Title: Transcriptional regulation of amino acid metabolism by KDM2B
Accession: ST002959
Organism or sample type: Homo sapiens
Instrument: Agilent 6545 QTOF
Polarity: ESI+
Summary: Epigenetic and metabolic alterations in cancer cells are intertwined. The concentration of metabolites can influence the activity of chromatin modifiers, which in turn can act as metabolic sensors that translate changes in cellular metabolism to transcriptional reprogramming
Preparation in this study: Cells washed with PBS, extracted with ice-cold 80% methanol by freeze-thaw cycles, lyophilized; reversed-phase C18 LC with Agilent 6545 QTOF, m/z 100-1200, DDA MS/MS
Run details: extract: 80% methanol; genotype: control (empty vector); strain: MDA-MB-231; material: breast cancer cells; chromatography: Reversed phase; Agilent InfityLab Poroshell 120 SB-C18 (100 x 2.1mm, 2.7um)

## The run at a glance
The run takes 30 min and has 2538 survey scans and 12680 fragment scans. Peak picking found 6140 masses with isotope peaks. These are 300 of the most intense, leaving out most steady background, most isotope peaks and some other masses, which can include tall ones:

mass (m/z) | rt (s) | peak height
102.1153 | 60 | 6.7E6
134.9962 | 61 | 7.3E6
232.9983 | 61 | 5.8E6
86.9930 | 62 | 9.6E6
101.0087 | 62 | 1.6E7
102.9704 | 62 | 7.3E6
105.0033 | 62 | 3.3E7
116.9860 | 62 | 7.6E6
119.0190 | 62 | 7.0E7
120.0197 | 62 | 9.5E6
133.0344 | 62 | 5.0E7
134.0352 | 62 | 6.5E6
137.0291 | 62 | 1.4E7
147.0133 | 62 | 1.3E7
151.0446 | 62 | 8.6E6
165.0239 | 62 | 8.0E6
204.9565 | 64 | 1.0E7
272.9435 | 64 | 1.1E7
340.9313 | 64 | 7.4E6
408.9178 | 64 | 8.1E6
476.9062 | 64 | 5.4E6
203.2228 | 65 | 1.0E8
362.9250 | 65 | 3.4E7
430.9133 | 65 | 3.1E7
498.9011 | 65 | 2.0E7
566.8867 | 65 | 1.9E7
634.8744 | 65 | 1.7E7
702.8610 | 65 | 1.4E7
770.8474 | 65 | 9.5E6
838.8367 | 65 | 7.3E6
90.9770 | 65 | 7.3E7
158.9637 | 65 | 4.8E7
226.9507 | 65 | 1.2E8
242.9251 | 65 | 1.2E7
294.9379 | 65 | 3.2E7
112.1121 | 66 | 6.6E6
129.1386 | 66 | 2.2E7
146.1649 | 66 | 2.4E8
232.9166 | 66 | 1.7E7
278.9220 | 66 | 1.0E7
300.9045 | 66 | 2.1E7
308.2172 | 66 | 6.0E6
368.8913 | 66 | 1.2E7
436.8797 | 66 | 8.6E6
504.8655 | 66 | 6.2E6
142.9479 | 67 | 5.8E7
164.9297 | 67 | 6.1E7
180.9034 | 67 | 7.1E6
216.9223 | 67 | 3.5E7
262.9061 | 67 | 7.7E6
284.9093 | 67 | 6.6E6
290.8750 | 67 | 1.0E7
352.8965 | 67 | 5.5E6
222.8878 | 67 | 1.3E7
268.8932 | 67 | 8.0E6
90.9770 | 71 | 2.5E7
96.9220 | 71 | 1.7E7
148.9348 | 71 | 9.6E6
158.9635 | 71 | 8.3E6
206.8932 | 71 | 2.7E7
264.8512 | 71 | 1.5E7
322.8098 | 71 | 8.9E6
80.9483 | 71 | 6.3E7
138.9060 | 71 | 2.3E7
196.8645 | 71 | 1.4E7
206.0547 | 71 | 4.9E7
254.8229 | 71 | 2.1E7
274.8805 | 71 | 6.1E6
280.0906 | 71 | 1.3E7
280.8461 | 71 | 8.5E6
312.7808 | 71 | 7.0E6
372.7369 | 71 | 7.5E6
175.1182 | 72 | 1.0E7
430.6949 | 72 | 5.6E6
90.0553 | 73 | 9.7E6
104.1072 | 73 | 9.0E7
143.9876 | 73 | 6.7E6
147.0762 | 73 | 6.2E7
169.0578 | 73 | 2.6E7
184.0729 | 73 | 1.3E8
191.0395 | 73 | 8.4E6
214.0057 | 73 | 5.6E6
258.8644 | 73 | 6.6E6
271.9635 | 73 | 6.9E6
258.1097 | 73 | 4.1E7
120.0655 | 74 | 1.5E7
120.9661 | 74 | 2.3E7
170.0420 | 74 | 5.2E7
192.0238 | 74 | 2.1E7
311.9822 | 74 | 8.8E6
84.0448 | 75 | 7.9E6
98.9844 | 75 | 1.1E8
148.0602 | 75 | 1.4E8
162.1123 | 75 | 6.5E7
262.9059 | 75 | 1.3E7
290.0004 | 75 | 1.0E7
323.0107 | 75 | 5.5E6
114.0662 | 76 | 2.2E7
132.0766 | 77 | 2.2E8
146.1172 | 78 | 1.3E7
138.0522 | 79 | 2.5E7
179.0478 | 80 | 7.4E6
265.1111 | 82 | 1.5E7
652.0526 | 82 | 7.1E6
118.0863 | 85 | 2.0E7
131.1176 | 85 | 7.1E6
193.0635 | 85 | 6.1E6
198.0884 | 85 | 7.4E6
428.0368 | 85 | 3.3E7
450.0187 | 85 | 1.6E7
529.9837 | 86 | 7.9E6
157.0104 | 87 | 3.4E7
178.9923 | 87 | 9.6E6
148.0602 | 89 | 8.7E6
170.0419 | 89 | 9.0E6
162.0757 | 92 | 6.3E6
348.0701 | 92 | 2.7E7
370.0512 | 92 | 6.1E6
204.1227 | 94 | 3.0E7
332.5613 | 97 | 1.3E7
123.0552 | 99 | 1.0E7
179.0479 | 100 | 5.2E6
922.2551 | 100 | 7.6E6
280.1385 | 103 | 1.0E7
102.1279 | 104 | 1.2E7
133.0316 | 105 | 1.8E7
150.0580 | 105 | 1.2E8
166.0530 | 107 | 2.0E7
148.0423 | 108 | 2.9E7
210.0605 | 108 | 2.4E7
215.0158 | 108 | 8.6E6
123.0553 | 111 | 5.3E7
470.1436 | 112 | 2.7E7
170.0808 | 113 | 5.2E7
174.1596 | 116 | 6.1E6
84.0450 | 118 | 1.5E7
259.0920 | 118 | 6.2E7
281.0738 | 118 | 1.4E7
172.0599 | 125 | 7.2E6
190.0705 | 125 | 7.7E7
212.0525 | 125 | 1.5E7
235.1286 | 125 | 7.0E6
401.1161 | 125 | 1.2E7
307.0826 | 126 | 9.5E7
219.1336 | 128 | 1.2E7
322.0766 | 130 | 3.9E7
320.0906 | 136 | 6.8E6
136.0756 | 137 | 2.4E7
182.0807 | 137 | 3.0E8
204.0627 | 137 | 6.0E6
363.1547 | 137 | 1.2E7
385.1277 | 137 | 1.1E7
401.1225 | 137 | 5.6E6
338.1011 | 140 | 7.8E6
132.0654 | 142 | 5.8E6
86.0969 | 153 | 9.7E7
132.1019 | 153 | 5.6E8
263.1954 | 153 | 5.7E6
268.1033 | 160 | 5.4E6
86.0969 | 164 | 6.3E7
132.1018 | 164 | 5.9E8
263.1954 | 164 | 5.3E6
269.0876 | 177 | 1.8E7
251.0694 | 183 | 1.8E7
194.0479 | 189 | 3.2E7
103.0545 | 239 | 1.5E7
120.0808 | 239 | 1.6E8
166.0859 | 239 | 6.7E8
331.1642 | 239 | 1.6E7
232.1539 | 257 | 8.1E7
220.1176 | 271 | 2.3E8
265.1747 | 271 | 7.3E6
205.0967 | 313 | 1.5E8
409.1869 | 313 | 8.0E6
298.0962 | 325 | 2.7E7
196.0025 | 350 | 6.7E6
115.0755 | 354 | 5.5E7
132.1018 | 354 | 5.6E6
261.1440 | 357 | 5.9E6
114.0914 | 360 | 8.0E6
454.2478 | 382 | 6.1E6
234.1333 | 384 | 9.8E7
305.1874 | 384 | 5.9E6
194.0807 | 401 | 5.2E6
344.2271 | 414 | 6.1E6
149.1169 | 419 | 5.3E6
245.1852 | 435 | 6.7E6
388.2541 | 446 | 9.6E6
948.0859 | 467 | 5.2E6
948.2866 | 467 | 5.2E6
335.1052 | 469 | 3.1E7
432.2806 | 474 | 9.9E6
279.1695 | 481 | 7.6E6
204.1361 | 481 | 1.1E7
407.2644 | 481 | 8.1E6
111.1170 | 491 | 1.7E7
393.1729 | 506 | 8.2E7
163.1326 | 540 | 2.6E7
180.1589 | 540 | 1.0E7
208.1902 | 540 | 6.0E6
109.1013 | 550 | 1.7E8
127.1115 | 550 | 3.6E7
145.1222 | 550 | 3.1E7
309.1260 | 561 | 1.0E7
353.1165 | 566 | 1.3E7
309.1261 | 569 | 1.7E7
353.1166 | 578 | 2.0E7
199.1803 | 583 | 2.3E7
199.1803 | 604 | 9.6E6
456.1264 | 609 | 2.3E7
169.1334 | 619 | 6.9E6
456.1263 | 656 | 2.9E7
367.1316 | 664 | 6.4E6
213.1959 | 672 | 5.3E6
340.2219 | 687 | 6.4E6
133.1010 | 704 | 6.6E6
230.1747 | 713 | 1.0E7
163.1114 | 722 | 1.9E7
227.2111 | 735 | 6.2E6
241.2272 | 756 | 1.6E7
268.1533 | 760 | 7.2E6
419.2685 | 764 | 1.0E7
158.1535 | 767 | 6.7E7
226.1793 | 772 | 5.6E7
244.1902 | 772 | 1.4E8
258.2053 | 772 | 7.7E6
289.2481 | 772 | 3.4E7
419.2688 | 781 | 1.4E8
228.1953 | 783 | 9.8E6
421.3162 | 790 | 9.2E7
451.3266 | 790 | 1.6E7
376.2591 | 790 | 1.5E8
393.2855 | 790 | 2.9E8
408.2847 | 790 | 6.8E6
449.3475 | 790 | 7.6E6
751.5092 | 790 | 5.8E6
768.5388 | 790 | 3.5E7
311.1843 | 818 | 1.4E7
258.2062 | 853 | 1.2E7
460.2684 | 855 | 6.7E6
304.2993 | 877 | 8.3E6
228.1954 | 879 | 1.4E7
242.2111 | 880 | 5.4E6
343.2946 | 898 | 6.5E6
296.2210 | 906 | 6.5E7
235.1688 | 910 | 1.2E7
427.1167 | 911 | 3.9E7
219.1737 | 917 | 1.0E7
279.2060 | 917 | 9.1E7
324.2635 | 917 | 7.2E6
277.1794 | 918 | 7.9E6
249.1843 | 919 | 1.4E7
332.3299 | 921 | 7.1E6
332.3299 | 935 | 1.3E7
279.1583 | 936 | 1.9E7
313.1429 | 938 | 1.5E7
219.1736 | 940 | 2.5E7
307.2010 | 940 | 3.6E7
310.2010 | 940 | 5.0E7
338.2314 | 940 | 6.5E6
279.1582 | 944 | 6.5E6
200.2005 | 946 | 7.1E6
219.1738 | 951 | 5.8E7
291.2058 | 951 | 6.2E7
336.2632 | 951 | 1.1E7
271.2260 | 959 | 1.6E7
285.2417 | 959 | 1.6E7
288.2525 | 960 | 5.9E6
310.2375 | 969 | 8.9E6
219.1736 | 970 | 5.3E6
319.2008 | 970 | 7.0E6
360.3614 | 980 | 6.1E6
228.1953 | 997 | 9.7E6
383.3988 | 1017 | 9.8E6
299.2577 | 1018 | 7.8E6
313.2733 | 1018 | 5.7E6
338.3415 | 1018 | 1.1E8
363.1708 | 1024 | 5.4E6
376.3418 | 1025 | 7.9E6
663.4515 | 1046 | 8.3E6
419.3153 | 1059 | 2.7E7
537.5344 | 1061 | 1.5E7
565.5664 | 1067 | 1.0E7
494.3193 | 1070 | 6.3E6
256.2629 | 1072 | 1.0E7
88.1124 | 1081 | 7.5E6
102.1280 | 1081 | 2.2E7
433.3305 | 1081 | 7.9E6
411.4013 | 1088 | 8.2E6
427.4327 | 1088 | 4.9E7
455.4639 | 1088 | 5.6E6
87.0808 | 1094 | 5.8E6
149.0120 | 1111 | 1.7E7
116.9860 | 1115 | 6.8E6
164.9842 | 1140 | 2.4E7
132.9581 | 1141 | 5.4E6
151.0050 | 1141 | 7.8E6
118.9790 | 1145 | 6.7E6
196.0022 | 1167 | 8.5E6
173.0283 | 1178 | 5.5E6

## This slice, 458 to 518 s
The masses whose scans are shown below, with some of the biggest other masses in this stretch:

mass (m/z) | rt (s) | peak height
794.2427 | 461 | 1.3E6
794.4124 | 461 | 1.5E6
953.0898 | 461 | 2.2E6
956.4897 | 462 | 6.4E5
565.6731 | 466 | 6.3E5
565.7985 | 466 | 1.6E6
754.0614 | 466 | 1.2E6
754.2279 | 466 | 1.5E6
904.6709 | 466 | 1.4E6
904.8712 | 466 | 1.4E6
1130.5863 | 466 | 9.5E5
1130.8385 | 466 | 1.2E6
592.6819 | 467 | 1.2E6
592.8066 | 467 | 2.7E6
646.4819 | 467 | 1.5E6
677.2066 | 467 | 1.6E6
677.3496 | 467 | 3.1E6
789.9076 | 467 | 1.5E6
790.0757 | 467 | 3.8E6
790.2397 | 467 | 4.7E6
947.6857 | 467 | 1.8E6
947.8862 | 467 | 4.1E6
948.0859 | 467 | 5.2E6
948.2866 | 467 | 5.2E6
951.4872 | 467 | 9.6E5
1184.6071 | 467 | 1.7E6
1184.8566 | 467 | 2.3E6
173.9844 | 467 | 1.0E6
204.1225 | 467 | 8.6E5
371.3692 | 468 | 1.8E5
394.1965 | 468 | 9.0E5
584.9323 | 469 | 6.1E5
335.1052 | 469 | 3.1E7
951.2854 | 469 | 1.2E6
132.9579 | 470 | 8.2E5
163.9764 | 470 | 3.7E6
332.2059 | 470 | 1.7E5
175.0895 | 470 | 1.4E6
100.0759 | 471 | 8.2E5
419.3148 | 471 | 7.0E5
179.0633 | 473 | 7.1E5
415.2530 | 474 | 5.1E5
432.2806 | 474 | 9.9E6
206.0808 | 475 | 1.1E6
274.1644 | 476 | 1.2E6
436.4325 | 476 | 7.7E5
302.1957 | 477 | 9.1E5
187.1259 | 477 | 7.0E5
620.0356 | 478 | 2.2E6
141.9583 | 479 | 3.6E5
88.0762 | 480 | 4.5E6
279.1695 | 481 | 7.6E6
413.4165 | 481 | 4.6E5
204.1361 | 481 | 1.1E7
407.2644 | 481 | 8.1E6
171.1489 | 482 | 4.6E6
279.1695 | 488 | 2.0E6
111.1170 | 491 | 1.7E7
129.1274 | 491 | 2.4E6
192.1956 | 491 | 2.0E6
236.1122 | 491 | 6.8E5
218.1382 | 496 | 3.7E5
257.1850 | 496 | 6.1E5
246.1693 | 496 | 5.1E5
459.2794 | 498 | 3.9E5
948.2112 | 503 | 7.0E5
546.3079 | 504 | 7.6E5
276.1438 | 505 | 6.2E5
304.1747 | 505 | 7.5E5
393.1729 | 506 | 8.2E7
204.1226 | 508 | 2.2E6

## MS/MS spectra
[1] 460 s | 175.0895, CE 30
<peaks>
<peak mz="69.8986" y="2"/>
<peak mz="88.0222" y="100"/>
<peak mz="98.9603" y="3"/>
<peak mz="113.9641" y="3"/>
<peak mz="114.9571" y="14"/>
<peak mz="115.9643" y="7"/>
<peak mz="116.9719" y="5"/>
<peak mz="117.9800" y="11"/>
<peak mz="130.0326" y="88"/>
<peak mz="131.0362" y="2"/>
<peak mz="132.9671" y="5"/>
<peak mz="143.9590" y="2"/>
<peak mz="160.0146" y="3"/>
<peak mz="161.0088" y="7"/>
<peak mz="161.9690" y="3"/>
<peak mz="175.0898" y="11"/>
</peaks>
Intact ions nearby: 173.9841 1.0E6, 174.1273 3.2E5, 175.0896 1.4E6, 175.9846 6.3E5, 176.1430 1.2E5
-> Likely formula C7H14N2OS ([M+H]+, ion C7H15N2OS+).
Possible structures for C7H14N2OS [M+H]+ (probability): N,N-dimethylmorpholine-4-carbothioamide, CN(C)C(=S)N1CCOCC1: 0.37; other: 0.63
Assigned peaks: m/z 88.0222 C3H6NS+; m/z 130.0326 C5H8NOS+; m/z 175.0898 C7H15N2OS+ precursor

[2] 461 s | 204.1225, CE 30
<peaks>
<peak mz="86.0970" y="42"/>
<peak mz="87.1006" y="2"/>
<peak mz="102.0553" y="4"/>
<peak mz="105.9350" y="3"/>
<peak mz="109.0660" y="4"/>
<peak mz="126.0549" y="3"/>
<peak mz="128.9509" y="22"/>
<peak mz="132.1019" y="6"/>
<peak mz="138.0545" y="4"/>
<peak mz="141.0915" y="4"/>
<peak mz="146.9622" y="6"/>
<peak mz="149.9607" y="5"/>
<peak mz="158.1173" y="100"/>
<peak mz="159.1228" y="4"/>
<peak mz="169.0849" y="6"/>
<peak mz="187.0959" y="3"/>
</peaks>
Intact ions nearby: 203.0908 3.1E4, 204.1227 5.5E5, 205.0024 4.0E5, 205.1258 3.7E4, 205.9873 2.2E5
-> Ion formula C9H18NO4+; adduct and structure open. Likely class: Carboxylic acids and derivatives.
Assigned peaks: m/z 86.0970 C5H12N+; m/z 132.1019 C6H14NO2+; m/z 141.0915 C8H13O2+; m/z 158.1173 C8H16NO2+

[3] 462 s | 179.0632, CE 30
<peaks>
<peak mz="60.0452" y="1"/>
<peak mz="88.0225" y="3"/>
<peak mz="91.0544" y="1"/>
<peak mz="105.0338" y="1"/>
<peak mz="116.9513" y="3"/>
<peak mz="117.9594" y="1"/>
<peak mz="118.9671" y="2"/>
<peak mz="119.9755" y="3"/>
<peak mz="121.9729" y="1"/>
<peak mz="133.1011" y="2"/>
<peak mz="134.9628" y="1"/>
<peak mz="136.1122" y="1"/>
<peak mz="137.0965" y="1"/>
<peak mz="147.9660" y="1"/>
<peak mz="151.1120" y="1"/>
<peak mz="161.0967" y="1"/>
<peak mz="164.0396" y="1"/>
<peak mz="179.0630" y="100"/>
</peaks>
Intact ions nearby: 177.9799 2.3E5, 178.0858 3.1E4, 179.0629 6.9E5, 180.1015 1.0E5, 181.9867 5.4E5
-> Reads as inorganic or metal-containing ion. A better scan would help confirm this.

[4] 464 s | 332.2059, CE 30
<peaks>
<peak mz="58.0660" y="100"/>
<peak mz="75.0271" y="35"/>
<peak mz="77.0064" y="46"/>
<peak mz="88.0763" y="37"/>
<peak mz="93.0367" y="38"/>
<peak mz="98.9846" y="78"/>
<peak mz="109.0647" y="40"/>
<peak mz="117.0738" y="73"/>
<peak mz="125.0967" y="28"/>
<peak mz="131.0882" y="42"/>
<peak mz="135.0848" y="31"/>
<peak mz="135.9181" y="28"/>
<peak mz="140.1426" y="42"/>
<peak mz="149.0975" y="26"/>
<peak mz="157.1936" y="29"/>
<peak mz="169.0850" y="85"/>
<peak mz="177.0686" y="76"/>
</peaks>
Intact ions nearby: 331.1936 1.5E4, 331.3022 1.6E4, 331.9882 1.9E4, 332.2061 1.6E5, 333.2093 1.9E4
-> Tentative composition C16H30NO6+. This ion alone may not settle the call.

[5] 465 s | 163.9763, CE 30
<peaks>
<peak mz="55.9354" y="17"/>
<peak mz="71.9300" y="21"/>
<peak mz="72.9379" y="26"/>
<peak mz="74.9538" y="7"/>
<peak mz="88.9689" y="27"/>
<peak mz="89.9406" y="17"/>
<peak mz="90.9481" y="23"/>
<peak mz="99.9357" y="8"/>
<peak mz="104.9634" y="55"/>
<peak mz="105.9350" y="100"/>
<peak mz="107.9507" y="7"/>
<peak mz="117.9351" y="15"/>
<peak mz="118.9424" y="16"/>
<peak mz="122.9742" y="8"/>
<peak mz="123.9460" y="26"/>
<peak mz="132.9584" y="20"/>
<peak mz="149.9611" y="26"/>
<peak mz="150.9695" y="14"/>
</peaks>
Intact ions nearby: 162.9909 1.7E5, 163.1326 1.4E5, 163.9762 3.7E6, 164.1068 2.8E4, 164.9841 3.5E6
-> Reads as inorganic or metal-containing ion.

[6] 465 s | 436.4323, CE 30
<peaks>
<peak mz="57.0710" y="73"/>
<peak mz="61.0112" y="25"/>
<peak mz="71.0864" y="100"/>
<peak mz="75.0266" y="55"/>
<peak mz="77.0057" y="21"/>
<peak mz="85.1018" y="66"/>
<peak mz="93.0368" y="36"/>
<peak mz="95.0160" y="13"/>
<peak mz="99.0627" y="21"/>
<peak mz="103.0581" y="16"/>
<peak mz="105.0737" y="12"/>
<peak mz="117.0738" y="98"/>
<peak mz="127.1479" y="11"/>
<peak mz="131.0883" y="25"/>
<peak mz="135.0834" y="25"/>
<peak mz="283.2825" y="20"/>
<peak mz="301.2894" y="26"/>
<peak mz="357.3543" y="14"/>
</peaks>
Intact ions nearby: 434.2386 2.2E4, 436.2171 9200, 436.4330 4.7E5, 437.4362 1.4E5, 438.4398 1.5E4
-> Fragments with one fitting formula: 85.1018 C6H13+. No formula scored well. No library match.

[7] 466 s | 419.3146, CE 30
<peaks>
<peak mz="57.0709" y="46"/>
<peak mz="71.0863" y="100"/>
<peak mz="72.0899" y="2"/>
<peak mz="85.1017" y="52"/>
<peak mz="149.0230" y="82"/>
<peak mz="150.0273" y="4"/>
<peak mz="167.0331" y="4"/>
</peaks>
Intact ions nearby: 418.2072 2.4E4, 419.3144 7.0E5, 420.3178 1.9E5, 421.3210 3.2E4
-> Likely formula C26H42O4 ([M+H]+, ion C26H43O4+). The call may need more than this one scan.
Assigned peaks: m/z 57.0709 C4H9+; m/z 71.0863 C5H11+; m/z 85.1017 C6H13+; m/z 149.0230 C8H5O3+

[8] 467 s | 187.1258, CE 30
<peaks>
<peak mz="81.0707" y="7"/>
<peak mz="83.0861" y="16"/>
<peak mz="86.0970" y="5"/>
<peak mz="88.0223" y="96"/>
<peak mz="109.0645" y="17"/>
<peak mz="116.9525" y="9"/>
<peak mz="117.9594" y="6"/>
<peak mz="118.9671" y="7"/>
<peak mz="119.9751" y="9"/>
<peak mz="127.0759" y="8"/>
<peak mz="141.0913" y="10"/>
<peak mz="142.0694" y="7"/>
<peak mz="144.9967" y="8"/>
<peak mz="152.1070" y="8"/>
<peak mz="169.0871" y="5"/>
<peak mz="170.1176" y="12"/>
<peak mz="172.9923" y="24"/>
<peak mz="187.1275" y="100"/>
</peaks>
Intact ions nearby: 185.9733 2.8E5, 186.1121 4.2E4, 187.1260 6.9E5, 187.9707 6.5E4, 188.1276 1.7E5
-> Likely formula C9H18N2S ([M+H]+, ion C9H19N2S+).
Possible structures for C9H18N2S [M+H]+ (probability): 3-cyclohexyl-1,1-dimethylthiourea, CN(C)C(=S)NC1CCCCC1: 0.45; other: 0.55
Assigned peaks: m/z 81.0707 C6H9+; m/z 83.0861 C6H11+; m/z 86.0970 C5H12N+; m/z 88.0223 C3H6NS+; m/z 142.0694 C7H12NS+; m/z 187.1275 C9H19N2S+ precursor

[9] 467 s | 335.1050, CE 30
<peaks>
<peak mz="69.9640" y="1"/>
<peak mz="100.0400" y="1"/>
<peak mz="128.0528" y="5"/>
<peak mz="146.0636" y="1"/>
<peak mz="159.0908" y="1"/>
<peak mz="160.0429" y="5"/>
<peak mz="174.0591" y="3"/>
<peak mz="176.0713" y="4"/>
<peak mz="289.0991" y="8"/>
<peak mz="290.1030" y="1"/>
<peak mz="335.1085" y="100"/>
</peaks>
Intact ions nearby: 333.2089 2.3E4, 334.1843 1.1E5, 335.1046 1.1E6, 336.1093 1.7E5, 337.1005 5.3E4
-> [M+H]+ of Penicillin G (C16H18N2O4S); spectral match. CC1(C)SC2C(NC(=O)Cc3ccccc3)C(=O)N2C1C(=O)O. Belongs to Organic acids and derivatives / Carboxylic acids and derivatives.
Assigned peaks: m/z 100.0400 C4H6NO2+; m/z 128.0528 C6H10NS+; m/z 146.0636 C6H12NOS+; m/z 160.0429 C6H10NO2S+; m/z 174.0591 C7H12NO2S+; m/z 176.0713 C10H10NO2+; m/z 335.1085 C16H19N2O4S+ precursor

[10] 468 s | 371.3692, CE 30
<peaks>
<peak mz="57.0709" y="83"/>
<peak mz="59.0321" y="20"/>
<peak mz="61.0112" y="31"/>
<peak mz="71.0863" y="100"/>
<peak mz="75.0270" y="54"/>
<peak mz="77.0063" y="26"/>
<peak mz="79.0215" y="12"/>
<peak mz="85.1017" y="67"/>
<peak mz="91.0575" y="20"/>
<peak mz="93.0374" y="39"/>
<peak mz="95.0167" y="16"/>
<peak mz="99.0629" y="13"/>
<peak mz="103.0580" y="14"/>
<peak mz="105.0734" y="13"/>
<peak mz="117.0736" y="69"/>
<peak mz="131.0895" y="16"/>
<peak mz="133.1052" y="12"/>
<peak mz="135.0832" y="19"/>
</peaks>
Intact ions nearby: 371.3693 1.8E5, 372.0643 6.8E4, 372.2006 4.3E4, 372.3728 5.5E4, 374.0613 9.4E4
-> Fragments with one fitting formula: 85.1017 C6H13+. No formula scored well. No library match.

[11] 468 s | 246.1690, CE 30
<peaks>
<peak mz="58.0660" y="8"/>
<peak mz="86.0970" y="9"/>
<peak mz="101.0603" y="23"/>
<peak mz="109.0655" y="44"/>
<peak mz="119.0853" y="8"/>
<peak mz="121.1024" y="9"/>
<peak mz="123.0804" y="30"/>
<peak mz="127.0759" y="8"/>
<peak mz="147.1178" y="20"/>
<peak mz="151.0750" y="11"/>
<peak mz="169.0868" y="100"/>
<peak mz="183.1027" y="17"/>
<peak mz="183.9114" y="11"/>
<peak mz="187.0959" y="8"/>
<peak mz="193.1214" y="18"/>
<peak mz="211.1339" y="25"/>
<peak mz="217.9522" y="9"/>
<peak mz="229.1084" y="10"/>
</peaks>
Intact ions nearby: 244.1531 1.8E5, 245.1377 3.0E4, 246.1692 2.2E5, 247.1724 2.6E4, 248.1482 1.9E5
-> Likely formula C12H20O4 ([M+NH4]+, ion C12H24NO4+).
Assigned peaks: m/z 101.0603 C5H9O2+; m/z 109.0655 C7H9O+; m/z 119.0853 C9H11+; m/z 121.1024 C9H13+; m/z 123.0804 C8H11O+; m/z 127.0759 C7H11O2+; m/z 147.1178 C11H15+; m/z 151.0750 C9H11O2+; m/z 169.0868 C9H13O3+; m/z 183.1027 C10H15O3+; m/z 211.1339 C12H19O3+

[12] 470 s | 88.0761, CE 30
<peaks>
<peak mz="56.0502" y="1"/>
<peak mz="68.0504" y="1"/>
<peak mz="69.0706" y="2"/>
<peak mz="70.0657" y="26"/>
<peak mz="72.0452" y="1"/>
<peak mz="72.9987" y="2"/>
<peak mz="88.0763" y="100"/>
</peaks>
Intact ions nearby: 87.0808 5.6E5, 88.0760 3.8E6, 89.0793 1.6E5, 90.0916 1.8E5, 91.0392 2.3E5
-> Ion formula C4H10NO+; adduct and structure open.
Possible structures (probability): Diethanolamine, OCCNCCO as [M+H-H2O]+: 0.28; 1,2-dimethylaziridin-2-ol, CN1CC1(C)O as [M+H]+: 0.05; 2-(1-Aziridinyl)ethanol, OCCN1CC1 as [M+H]+: 0.04; other: 0.63
Assigned peaks: m/z 70.0657 C4H8N+; m/z 88.0763 C4H10NO+ precursor

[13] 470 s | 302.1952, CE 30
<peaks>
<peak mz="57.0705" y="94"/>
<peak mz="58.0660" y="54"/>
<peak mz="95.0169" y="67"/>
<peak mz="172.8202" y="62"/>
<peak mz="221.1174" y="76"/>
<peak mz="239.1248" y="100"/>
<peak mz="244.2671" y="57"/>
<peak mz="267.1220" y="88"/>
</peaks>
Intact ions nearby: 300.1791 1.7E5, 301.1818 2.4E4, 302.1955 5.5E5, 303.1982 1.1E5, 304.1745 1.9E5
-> Tentative composition C15H28NO5+. Much of the strong signal is not assigned to this ion.

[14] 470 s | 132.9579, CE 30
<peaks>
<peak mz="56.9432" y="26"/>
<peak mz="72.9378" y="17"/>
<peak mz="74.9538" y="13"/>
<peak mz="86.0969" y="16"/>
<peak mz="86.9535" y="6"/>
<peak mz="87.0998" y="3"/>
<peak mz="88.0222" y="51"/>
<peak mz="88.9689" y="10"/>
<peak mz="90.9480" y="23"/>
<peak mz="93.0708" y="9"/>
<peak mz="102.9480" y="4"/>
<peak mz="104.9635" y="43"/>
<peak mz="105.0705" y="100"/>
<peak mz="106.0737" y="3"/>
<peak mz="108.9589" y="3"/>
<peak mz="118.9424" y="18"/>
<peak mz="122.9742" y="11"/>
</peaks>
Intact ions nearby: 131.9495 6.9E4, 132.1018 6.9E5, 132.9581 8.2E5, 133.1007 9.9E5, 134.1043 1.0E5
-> Reads as inorganic or metal-containing ion. A better scan would help confirm this. The spectrum may be mixed.

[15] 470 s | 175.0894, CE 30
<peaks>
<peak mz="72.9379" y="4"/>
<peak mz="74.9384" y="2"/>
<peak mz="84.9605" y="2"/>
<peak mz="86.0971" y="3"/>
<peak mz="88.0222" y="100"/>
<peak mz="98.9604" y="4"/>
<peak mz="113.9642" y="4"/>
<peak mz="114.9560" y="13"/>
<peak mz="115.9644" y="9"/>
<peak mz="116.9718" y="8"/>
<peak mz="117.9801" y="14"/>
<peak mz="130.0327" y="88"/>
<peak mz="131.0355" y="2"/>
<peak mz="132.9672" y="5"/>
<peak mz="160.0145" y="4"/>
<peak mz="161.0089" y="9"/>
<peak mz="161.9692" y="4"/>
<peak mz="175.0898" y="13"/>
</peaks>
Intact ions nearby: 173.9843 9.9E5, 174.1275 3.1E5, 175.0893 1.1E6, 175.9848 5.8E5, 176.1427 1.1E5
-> Likely formula C7H14N2OS ([M+H]+, ion C7H15N2OS+).
Possible structures for C7H14N2OS [M+H]+ (probability): N,N-dimethylmorpholine-4-carbothioamide, CN(C)C(=S)N1CCOCC1: 0.37; other: 0.63
Assigned peaks: m/z 88.0222 C3H6NS+; m/z 130.0327 C5H8NOS+; m/z 175.0898 C7H15N2OS+ precursor

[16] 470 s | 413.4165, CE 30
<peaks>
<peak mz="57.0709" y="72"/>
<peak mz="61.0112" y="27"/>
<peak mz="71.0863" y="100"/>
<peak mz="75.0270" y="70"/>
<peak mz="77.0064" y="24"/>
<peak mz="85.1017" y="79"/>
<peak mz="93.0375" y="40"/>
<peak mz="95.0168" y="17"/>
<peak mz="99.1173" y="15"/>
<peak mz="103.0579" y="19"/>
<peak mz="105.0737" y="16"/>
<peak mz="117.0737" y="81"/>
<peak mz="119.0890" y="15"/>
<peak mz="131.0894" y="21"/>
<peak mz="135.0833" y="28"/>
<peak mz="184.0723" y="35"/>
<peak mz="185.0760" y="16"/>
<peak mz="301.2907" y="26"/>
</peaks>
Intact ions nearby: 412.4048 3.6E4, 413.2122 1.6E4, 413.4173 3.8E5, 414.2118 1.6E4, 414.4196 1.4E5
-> Fragments with one fitting formula: 99.1173 C7H15+, 85.1017 C6H13+. No formula scored well. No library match.

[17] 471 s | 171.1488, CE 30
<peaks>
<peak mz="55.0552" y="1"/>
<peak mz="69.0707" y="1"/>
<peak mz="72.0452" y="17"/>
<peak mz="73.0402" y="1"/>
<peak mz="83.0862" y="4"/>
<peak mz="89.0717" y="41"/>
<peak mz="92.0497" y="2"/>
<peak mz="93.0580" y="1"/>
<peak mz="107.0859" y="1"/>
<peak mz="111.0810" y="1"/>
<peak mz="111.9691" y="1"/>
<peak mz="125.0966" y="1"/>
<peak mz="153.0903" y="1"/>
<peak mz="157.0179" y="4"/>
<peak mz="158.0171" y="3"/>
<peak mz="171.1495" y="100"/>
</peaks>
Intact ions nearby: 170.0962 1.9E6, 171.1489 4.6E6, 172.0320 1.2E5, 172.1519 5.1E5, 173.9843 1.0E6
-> [M+H]+ of C9H18N2O; best candidate, uncertain: 3-Cyclohexyl-1,1-dimethylurea, CN(C)C(=O)NC1CCCCC1.
Possible structures for C9H18N2O [M+H]+ (probability): 3-Cyclohexyl-1,1-dimethylurea, CN(C)C(=O)NC1CCCCC1: 0.65; other: 0.35
Assigned peaks: m/z 72.0452 C3H6NO+; m/z 83.0862 C6H11+; m/z 89.0717 C3H9N2O+; m/z 92.0497 C6H6N+; m/z 171.1495 C9H19N2O+ precursor

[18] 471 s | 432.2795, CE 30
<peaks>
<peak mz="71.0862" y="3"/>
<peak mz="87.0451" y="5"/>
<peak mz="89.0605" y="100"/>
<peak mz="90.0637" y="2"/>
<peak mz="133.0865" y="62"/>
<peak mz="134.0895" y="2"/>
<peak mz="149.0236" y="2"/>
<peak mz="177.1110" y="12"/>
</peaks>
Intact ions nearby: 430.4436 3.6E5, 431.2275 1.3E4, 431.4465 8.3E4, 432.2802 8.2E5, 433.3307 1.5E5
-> [M+NH4]+ of C18H38O10, probably Nonaethylene glycol, OCCOCCOCCOCCOCCOCCOCCOCCOCCO. Likely class: Organooxygen compounds.
Possible structures for C18H38O10 [M+NH4]+ (probability): Nonaethylene glycol, OCCOCCOCCOCCOCCOCCOCCOCCOCCO: 0.87; other: 0.13
Assigned peaks: m/z 87.0451 C4H7O2+; m/z 89.0605 C4H9O2+ (*CCOCCO); m/z 133.0865 C6H13O3+ (*CCOCCOCCO)

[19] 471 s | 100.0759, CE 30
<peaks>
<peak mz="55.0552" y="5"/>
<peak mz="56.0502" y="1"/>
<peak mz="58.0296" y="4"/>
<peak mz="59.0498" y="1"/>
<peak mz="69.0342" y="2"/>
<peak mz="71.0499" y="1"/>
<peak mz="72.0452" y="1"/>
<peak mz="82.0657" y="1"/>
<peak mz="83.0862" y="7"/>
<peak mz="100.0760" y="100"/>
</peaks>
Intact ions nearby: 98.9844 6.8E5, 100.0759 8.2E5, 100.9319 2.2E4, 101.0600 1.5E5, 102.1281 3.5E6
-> Tentative composition C5H10NO+.
Assigned peaks: m/z 55.0552 C4H7+; m/z 56.0502 C3H6N+; m/z 58.0296 C2H4NO+; m/z 59.0498 C3H7O+; m/z 69.0342 C4H5O+; m/z 71.0499 C4H7O+; m/z 72.0452 C3H6NO+; m/z 82.0657 C5H8N+; m/z 100.0760 C5H10NO+ precursor

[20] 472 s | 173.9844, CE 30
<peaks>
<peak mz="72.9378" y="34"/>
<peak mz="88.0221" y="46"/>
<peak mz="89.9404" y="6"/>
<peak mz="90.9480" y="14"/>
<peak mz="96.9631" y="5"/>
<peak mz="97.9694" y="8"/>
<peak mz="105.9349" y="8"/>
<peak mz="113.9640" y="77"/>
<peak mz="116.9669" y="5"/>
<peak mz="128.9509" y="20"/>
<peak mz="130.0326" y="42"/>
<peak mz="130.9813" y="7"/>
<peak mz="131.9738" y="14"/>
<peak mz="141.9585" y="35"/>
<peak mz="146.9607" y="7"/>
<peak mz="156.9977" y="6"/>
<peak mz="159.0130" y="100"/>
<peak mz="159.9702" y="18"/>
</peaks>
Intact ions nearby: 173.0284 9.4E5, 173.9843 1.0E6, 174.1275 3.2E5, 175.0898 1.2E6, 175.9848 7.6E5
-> Reads as inorganic or metal-containing ion.

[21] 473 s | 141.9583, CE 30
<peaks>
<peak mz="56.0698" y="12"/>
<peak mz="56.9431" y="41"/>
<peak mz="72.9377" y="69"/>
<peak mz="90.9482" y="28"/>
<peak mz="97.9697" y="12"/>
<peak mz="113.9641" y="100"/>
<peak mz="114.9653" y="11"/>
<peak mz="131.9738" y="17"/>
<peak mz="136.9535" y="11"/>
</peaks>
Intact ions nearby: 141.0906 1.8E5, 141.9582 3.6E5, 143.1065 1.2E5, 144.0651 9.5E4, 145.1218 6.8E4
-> Reads as inorganic or metal-containing ion.

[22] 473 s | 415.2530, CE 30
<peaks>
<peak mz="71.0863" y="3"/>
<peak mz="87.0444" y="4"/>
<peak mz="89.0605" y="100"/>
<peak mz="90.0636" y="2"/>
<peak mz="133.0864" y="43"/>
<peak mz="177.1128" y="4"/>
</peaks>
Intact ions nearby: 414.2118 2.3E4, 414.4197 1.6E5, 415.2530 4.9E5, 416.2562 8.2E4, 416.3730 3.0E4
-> Comes out with scan 18, and the two masses fit one molecule, C18H38O10, as [M+NH4]+ there and [M+H]+ here. Level 3: C18H38O10 | [M+H]+ | Nonaethylene glycol or isomer | OCCOCCOCCOCCOCCOCCOCCOCCOCCO.
Assigned peaks: m/z 87.0444 C4H7O2+; m/z 89.0605 C4H9O2+; m/z 133.0864 C6H13O3+; m/z 177.1128 C8H17O4+

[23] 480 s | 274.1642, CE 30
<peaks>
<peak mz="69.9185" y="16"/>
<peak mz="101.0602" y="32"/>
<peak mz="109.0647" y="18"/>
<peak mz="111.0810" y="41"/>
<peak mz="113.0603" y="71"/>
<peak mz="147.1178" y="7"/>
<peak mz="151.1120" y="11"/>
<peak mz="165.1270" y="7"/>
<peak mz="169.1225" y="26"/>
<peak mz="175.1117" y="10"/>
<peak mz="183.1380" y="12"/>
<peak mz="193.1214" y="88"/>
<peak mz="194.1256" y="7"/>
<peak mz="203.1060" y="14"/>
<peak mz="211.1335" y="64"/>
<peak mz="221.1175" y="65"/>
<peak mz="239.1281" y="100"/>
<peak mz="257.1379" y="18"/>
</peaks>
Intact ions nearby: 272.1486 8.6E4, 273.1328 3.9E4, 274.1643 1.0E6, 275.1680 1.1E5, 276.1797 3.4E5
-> Likely formula C13H20O5 ([M+NH4]+, ion C13H24NO5+).
Possible structures for C13H20O5 [M+NH4]+ (probability): CC1CC(C)(C2OC(=O)C(C)C(O)C2C)OC1=O: 0.37; CC(=O)C1(C)CC2(O)CC(C)(C(C)=O)OC2(C)O1: 0.08; other: 0.55
Assigned peaks: m/z 101.0602 C5H9O2+; m/z 109.0647 C7H9O+; m/z 111.0810 C7H11O+; m/z 113.0603 C6H9O2+; m/z 147.1178 C11H15+; m/z 151.1120 C10H15O+; m/z 165.1270 C11H17O+; m/z 169.1225 C10H17O2+; m/z 175.1117 C12H15O+; m/z 183.1380 C11H19O2+; m/z 211.1335 C12H19O3+; m/z 221.1175 C13H17O3+; m/z 239.1281 C13H19O4+

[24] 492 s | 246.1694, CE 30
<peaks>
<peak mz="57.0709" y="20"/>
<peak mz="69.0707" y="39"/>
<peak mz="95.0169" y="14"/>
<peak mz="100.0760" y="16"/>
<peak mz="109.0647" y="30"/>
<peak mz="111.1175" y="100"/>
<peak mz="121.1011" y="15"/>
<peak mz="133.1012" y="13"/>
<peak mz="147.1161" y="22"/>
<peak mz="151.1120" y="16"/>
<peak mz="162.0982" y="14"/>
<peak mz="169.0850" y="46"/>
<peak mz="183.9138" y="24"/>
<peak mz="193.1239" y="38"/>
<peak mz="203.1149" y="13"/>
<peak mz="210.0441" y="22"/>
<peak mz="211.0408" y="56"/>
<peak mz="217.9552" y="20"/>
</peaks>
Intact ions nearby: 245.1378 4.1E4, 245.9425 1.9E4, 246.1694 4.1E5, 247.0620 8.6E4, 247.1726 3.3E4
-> Ion formula C12H24NO4+; adduct and structure open.
Assigned peaks: m/z 57.0709 C4H9+; m/z 69.0707 C5H9+; m/z 109.0647 C7H9O+; m/z 111.1175 C8H15+; m/z 121.1011 C9H13+; m/z 133.1012 C10H13+; m/z 151.1120 C10H15O+; m/z 193.1239 C12H17O2+

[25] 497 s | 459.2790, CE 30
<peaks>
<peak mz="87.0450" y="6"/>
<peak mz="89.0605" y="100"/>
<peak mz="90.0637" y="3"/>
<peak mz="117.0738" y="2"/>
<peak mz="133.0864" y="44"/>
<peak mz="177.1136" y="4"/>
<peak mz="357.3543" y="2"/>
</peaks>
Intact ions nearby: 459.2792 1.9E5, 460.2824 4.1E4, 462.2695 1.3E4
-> decaethylene glycol, OCCOCCOCCOCCOCCOCCOCCOCCOCCOCCO; C20H42O11, [M+H]+. No standard was run. Likely class: Organooxygen compounds.
Possible structures for C20H42O11 [M+H]+ (probability): decaethylene glycol, OCCOCCOCCOCCOCCOCCOCCOCCOCCOCCO: 0.91; other: 0.09
Assigned peaks: m/z 87.0450 C4H7O2+; m/z 89.0605 C4H9O2+ (*CCOCCO); m/z 133.0864 C6H13O3+ (*CCOCCOCCO); m/z 177.1136 C8H17O4+ (*CCOCCOCCOCCO)

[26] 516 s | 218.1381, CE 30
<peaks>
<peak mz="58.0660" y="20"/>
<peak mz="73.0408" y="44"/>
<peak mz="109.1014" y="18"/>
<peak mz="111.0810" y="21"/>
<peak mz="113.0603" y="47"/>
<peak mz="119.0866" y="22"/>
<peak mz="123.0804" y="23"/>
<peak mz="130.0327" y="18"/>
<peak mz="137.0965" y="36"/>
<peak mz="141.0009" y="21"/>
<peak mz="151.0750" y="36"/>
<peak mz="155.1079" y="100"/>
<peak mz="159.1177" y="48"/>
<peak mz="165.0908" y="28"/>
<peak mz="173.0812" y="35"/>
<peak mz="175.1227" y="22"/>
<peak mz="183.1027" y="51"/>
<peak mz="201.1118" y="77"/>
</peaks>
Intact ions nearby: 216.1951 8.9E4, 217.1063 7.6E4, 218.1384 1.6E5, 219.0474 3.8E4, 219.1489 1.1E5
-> Likely formula C10H16O4 ([M+NH4]+, ion C10H20NO4+).
Possible structures for C10H16O4 [M+NH4]+ (probability): Camphoric acid, CC1(C(=O)O)CCC(C(=O)O)C1(C)C: 0.36; 5,7-dioxodecanoic acid, CCCC(=O)CC(=O)CCCC(=O)O: 0.05; 2-[1-(carboxymethyl)cyclohexyl]acetic acid, O=C(O)CC1(CC(=O)O)CCCCC1: 0.03; other: 0.56
Assigned peaks: m/z 109.1014 C8H13+; m/z 111.0810 C7H11O+; m/z 113.0603 C6H9O2+; m/z 119.0866 C9H11+; m/z 123.0804 C8H11O+; m/z 137.0965 C9H13O+; m/z 151.0750 C9H11O2+; m/z 155.1079 C9H15O2+; m/z 165.0908 C10H13O2+; m/z 173.0812 C8H13O4+; m/z 183.1027 C10H15O3+

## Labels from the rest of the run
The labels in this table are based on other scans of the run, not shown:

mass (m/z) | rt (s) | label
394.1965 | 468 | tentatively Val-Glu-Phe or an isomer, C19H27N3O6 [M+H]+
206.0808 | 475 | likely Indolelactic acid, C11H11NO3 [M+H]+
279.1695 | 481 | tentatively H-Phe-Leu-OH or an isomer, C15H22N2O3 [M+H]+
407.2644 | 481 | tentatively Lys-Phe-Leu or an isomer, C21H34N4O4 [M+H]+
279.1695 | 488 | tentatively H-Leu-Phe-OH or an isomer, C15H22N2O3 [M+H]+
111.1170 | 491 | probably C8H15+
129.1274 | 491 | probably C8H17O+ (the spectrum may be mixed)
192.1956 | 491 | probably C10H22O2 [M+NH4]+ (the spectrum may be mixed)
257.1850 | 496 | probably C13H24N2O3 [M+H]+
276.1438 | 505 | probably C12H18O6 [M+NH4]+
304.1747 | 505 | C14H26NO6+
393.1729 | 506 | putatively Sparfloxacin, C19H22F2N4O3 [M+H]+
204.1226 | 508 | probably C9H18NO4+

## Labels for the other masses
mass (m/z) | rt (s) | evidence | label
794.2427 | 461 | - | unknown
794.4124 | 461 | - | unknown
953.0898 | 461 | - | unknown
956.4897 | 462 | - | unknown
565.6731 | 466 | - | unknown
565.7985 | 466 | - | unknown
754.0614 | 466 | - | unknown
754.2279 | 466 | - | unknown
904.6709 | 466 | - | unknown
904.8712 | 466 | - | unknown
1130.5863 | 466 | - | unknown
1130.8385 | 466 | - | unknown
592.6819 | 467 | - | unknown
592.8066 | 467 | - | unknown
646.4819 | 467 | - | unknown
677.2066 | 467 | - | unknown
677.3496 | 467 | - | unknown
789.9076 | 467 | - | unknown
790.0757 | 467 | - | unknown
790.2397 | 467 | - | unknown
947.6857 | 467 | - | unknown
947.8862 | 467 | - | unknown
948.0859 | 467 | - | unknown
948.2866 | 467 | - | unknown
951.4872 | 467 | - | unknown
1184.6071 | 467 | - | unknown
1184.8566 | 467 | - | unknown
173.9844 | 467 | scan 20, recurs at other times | probably an inorganic or metal-containing ion (perhaps background, or a peak's tail)
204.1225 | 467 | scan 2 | C9H18NO4+
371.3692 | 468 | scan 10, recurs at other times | unknown (perhaps background, or a peak's tail)
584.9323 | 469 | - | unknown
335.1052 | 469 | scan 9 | putatively Penicillin G, C16H18N2O4S [M+H]+
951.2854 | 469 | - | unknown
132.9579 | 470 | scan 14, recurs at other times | probably an inorganic or metal-containing ion (perhaps background, or a peak's tail)
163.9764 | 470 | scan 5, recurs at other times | probably an inorganic or metal-containing ion (perhaps background, or a peak's tail)
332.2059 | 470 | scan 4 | tentatively C16H30NO6+
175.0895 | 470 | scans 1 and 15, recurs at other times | probably C7H14N2OS [M+H]+ (perhaps background, or a peak's tail)
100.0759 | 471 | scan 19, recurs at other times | tentatively C5H10NO+ (perhaps background, or a peak's tail)
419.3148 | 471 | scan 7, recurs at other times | probably C26H42O4 [M+H]+ (perhaps background, or a peak's tail)
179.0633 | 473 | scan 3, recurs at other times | probably an inorganic or metal-containing ion (perhaps background, or a peak's tail)
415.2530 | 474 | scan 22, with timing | probably [M+H]+ of the molecule that gives 432.2806 (likely Nonaethylene glycol), usually a lab contaminant
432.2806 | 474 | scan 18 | likely Nonaethylene glycol, C18H38O10 [M+NH4]+, usually a lab contaminant
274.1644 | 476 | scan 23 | probably C13H20O5 [M+NH4]+
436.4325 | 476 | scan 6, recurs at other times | unknown (perhaps background, or a peak's tail)
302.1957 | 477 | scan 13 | tentatively C15H28NO5+ (the spectrum may be mixed)
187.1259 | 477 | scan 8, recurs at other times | probably C9H18N2S [M+H]+ (perhaps background, or a peak's tail)
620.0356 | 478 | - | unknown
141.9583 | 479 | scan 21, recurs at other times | probably an inorganic or metal-containing ion (perhaps background, or a peak's tail)
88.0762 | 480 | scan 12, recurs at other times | C4H10NO+ (perhaps background, or a peak's tail)
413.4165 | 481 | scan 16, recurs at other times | unknown (perhaps background, or a peak's tail)
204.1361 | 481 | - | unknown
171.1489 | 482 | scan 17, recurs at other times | tentatively 3-Cyclohexyl-1,1-dimethylurea, C9H18N2O [M+H]+ (perhaps background, or a peak's tail)
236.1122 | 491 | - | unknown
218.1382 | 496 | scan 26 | probably C10H16O4 [M+NH4]+
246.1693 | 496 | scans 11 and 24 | probably C12H20O4 [M+NH4]+
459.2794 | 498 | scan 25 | decaethylene glycol, C20H42O11 [M+H]+, usually a lab contaminant
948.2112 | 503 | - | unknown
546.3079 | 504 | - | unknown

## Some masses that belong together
- At 474 s, 2 masses probably come from one molecule, likely Nonaethylene glycol (C18H38O10), usually a lab contaminant: 432.2806 [M+NH4]+ and 415.2530 [M+H]+.